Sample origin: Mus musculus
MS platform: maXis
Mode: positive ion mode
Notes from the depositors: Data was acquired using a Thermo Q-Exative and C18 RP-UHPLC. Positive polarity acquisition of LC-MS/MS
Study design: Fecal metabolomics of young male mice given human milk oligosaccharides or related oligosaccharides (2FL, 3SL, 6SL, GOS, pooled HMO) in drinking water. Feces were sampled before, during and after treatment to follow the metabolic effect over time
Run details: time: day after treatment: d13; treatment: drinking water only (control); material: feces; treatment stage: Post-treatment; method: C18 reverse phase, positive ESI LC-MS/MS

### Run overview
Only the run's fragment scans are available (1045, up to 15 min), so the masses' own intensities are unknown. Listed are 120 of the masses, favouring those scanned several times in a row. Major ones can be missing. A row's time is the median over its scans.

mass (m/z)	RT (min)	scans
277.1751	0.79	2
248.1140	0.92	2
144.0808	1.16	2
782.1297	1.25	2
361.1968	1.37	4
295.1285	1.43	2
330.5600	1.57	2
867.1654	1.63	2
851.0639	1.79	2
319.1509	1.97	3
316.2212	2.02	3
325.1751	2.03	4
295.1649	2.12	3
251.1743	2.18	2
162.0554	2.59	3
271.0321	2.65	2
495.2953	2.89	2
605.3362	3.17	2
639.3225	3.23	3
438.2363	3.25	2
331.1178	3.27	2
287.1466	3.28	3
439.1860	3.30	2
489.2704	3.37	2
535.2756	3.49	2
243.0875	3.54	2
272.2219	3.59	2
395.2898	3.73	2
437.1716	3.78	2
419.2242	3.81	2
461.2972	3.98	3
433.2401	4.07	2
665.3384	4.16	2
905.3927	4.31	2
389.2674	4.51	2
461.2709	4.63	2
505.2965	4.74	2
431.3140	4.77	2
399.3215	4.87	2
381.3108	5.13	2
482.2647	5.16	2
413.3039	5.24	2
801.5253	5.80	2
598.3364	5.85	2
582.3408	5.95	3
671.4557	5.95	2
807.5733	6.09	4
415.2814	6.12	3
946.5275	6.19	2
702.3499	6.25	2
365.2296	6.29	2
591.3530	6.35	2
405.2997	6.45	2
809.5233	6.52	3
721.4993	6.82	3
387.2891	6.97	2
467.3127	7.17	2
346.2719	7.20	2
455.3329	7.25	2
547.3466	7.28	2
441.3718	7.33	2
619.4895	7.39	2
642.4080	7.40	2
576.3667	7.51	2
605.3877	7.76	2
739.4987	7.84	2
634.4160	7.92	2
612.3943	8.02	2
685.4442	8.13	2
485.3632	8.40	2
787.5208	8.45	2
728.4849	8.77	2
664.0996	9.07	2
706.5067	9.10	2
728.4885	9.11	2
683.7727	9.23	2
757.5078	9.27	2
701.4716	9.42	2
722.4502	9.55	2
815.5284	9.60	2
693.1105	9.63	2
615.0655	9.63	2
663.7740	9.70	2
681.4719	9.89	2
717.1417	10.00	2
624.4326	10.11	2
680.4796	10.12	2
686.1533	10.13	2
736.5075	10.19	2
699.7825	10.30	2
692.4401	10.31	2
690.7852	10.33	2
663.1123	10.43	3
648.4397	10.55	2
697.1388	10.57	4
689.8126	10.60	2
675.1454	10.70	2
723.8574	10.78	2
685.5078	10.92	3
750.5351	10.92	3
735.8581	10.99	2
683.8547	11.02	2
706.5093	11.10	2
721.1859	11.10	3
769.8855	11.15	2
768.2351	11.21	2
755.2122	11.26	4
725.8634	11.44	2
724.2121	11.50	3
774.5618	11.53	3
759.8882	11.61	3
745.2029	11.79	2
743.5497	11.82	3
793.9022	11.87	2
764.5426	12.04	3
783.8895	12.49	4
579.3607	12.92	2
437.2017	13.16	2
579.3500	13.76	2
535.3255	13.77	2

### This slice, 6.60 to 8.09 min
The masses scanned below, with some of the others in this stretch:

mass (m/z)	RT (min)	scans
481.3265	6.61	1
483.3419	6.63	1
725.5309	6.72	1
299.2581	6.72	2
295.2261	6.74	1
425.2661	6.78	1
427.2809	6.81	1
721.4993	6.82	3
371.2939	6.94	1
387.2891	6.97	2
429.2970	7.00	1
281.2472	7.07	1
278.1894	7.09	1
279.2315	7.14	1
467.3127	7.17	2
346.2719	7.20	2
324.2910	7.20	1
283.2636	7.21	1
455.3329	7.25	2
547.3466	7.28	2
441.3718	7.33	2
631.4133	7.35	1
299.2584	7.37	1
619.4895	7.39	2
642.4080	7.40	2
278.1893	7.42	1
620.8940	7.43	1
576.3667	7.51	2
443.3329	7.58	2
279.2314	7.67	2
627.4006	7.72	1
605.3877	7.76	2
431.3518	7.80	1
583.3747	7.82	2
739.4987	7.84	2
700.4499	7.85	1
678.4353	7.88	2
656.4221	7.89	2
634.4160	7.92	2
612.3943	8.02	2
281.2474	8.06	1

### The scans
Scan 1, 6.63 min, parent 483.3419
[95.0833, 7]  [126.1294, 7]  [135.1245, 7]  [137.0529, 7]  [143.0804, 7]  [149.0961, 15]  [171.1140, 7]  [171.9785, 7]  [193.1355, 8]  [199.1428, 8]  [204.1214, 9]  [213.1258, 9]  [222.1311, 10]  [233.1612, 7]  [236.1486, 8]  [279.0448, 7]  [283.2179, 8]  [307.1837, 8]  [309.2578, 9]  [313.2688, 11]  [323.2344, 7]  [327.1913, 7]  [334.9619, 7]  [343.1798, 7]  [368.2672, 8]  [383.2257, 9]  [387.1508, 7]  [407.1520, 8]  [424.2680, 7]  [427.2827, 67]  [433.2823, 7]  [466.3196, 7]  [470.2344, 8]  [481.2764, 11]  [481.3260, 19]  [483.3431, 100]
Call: Tentative composition C29H48NaO4+. A better scan would help confirm this.

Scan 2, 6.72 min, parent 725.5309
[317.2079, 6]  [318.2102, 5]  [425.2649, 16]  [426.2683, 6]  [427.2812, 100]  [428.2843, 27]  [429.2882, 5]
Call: Formula candidates: C40H73N2O9+ 0.28. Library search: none.

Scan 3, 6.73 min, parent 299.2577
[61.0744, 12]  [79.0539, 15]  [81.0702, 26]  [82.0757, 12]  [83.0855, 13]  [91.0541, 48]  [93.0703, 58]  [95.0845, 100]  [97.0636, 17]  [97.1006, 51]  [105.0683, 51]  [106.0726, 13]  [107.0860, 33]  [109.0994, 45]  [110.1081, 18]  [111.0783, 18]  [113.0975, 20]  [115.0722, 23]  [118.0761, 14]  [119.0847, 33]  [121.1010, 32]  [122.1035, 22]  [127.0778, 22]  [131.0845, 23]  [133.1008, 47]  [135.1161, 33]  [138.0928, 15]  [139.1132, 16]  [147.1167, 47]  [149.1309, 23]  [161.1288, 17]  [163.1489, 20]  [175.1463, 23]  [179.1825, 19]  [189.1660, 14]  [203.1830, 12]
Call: Tentative composition C18H35O3+. (p = 0.85).
Annotated peaks: 79.0539 = C6H7+; 81.0702 = C6H9+; 83.0855 = C6H11+; 91.0541 = C7H7+; 93.0703 = C7H9+; 95.0845 = C7H11+; 97.1006 = C7H13+; 107.0860 = C8H11+; 119.0847 = C9H11+; 121.1010 = C9H13+; 131.0845 = C10H11+; 133.1008 = C10H13+; 135.1161 = C10H15+; 147.1167 = C11H15+; 163.1489 = C12H19+

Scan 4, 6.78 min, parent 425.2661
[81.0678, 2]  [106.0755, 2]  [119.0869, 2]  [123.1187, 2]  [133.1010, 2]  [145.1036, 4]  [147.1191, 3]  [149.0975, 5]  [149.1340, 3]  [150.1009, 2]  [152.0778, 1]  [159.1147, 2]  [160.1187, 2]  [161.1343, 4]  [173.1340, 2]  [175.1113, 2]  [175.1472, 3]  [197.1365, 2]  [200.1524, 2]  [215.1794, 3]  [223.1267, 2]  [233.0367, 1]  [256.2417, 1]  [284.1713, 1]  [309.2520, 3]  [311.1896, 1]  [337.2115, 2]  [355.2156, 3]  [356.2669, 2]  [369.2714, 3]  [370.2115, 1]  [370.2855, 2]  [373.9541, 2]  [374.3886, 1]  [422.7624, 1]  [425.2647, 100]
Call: Tentative composition C25H38NaO4+. A better scan would help confirm this.

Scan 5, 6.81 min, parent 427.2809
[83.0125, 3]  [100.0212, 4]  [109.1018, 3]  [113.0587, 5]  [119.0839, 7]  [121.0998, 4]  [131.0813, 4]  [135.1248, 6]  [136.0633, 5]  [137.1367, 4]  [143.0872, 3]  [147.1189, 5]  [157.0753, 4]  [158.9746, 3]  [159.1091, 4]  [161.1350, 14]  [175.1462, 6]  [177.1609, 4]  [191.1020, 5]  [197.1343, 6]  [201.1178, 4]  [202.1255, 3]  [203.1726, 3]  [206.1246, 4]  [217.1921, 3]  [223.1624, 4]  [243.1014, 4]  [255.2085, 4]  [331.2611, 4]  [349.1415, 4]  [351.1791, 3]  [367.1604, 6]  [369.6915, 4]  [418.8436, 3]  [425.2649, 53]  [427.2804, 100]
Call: Ion formula C25H40NaO4+; adduct and structure open. This ion alone may not settle the call.

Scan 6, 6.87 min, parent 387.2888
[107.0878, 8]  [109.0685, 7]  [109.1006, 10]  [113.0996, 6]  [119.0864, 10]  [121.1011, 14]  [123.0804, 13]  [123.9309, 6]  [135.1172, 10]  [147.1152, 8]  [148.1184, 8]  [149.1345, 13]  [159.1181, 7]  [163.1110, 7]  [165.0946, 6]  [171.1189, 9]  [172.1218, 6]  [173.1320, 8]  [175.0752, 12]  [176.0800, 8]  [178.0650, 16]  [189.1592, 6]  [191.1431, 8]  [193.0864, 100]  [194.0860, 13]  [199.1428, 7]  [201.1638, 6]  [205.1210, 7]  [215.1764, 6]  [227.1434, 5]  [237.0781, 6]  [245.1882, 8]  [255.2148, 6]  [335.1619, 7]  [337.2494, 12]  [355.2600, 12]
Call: Ion formula C25H39O3+; adduct and structure open. (p = 0.90).
Annotated peaks: 109.1006 = C8H13+; 119.0864 = C9H11+; 121.1011 = C9H13+; 123.0804 = C8H11O+; 135.1172 = C10H15+; 163.1110 = C11H15O+; 173.1320 = C13H17+; 175.0752 = C11H11O2+; 191.1431 = C13H19O+; 193.0864 = C11H13O3+; 201.1638 = C15H21+; 205.1210 = C13H17O2+; 227.1434 = C16H19O+
Possible structures for C25H38O3 [M+H]+ (probability): 0.14 6-epi-ophiobolin C, CC(C)=CCCC(C)C1CCC2(C)CC3C(C(=O)CC3(C)O)C(C=O)=CCC12; 0.09 CC1(C)CCCC2(C)C1CCC1(C)C2CC(O)C2(C)C(C=O)C(C=O)=CCC12; 0.05 CC(C=O)=CCCC(C)C1CCC2(C)CC3C(C(=O)CC3(C)O)C(C)=CCC12; 0.72 something else

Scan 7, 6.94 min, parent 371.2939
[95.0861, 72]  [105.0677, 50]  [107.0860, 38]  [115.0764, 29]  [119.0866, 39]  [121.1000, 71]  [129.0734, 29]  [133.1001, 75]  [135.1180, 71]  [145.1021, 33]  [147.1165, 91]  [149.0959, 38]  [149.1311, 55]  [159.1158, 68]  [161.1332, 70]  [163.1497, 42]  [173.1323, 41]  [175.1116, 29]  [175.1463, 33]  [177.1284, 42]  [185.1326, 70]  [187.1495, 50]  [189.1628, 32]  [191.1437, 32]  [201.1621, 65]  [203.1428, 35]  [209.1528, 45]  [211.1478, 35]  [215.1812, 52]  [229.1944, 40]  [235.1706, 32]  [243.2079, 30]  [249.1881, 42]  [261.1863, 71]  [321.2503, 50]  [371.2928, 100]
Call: Ion formula C25H39O2+; adduct and structure open. A better scan would help confirm this.

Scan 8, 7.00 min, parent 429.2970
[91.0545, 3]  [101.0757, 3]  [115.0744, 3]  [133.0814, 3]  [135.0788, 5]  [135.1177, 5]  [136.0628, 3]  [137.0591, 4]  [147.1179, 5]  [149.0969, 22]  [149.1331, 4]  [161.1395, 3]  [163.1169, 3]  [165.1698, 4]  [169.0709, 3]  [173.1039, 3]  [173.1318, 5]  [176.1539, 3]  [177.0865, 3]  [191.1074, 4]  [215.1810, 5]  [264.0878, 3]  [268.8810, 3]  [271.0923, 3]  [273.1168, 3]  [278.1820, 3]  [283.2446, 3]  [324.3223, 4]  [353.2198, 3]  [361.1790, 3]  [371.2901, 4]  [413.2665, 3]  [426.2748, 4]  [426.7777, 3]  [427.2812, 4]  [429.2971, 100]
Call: Tentative composition C27H41O4+. A better scan would help confirm this.

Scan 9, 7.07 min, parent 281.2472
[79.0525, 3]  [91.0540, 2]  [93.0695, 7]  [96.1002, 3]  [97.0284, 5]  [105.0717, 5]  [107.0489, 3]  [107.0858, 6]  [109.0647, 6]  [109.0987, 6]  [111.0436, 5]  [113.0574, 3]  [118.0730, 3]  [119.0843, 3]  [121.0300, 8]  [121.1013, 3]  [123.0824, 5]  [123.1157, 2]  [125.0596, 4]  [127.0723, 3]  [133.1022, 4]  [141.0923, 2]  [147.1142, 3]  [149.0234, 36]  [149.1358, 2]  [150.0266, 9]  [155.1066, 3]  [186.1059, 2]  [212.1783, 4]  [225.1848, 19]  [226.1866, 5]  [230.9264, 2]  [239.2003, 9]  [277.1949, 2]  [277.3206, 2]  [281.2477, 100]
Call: Tentative composition C18H33O2+.

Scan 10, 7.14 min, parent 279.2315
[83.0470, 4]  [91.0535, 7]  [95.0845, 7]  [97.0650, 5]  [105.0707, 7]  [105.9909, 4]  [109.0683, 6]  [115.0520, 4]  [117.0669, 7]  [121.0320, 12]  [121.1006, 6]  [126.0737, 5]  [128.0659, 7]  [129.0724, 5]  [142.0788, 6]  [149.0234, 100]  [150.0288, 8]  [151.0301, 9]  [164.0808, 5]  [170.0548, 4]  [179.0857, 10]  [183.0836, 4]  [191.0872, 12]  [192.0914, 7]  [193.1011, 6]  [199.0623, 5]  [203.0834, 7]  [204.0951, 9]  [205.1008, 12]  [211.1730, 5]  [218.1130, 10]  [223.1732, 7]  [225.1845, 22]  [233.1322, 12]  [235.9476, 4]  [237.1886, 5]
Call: Tentative composition C18H31O2+. Much of the strong signal is not assigned to this ion.

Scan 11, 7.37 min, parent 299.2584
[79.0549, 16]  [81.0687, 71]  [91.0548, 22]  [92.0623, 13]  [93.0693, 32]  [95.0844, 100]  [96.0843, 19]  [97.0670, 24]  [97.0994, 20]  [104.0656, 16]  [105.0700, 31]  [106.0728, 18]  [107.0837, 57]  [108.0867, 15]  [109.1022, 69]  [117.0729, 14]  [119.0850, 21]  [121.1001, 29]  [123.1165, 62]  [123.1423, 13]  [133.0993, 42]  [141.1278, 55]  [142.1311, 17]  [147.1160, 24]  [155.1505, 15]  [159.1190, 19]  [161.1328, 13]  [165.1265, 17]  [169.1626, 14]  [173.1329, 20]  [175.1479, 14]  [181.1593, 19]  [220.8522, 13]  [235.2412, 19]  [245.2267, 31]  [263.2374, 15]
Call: Tentative composition C18H35O3+. This ion alone may not settle the call.

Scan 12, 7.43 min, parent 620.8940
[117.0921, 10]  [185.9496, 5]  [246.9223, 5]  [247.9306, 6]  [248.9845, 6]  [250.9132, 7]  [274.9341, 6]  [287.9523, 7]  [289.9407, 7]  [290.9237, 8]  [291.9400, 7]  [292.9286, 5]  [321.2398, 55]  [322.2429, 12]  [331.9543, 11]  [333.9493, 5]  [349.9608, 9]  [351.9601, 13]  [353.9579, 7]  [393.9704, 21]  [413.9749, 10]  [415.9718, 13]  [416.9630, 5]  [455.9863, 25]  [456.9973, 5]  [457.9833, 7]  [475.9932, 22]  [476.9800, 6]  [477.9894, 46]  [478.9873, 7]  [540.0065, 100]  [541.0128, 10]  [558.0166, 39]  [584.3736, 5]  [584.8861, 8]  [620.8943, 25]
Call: Likely inorganic or metal-containing ion. (p = 0.80)

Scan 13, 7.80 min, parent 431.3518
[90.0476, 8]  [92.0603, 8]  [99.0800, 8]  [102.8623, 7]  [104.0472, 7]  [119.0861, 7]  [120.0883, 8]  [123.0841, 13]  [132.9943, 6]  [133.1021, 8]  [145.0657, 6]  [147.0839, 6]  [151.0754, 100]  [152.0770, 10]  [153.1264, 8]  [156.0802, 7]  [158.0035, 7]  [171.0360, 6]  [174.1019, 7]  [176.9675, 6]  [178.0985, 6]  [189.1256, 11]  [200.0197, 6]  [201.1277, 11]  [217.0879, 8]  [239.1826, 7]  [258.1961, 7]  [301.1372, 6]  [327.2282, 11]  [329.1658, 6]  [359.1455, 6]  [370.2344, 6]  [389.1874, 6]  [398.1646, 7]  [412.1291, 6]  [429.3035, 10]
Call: Tentative composition C28H47O3+. (p = 0.80).
Annotated peaks: 99.0800 = C6H11O+; 119.0861 = C9H11+; 133.1021 = C10H13+; 151.0754 = C9H11O2+; 153.1264 = C10H17O+; 201.1277 = C14H17O+

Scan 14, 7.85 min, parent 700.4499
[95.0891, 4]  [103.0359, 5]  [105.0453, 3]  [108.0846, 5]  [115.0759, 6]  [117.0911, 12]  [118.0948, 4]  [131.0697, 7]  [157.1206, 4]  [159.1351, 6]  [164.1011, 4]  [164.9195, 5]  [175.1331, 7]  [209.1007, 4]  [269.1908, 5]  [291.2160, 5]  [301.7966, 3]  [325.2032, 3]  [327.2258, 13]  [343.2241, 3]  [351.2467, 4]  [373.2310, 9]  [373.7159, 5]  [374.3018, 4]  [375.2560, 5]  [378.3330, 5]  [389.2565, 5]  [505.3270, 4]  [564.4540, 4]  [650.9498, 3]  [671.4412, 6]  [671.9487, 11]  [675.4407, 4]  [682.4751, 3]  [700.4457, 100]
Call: Low-mass fragments fit 117.0911 C6H13O2+, 115.0759 C6H11O2+. No confident formula. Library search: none.

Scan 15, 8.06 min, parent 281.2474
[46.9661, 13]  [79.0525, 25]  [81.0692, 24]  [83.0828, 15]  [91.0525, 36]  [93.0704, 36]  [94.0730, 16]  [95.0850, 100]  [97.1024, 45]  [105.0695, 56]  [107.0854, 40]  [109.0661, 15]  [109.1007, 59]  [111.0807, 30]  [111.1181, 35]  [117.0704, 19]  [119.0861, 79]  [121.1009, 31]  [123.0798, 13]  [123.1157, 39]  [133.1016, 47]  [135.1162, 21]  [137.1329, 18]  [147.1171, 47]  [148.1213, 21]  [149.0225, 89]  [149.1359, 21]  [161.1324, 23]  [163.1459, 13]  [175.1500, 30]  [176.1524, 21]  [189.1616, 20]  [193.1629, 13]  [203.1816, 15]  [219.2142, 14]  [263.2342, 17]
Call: Ion formula C18H33O2+; adduct and structure open. (p = 1.00).
Annotated peaks: 81.0692 = C6H9+; 93.0704 = C7H9+; 95.0850 = C7H11+; 105.0695 = C8H9+; 107.0854 = C8H11+; 109.1007 = C8H13+; 111.0807 = C7H11O+; 117.0704 = C9H9+; 119.0861 = C9H11+; 121.1009 = C9H13+; 123.0798 = C8H11O+; 123.1157 = C9H15+; 133.1016 = C10H13+; 135.1162 = C10H15+; 137.1329 = C10H17+; 147.1171 = C11H15+

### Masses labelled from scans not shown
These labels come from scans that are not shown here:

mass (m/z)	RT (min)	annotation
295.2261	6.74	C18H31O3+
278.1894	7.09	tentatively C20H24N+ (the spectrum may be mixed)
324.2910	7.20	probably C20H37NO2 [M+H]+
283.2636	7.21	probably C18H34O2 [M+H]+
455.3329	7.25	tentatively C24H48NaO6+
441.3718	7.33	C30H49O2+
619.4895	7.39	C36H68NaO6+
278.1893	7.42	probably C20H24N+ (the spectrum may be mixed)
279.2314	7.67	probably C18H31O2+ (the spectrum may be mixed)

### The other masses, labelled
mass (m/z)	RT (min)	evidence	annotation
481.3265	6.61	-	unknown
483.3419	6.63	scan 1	tentatively C29H48NaO4+
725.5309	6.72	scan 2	unknown
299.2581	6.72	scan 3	tentatively C18H35O3+
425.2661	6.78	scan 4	tentatively C25H38NaO4+
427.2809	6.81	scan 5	probably C25H40NaO4+
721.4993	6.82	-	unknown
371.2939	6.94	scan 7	probably C25H39O2+
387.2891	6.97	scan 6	C25H39O3+
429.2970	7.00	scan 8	tentatively C27H41O4+
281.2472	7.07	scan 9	tentatively C18H33O2+
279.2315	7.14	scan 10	tentatively C18H31O2+ (the spectrum may be mixed)
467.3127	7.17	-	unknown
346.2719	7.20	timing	probably [M+Na]+ of the molecule that gives 324.2910 (C20H37NO2)
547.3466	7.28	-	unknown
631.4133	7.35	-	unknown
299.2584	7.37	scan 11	tentatively C18H35O3+
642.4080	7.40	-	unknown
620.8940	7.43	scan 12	probably an inorganic or metal-containing ion
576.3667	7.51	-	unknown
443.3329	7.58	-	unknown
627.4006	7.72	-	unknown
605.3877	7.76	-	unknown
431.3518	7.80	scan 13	tentatively C28H47O3+
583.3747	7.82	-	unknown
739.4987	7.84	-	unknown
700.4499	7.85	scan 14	unknown
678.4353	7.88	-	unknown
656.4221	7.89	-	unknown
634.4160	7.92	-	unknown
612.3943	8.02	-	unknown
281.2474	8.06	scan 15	C18H33O2+

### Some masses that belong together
- At 7.20 min, 2 masses probably come from one molecule, C20H37NO2: 324.2910 [M+H]+ and 346.2719 [M+Na]+.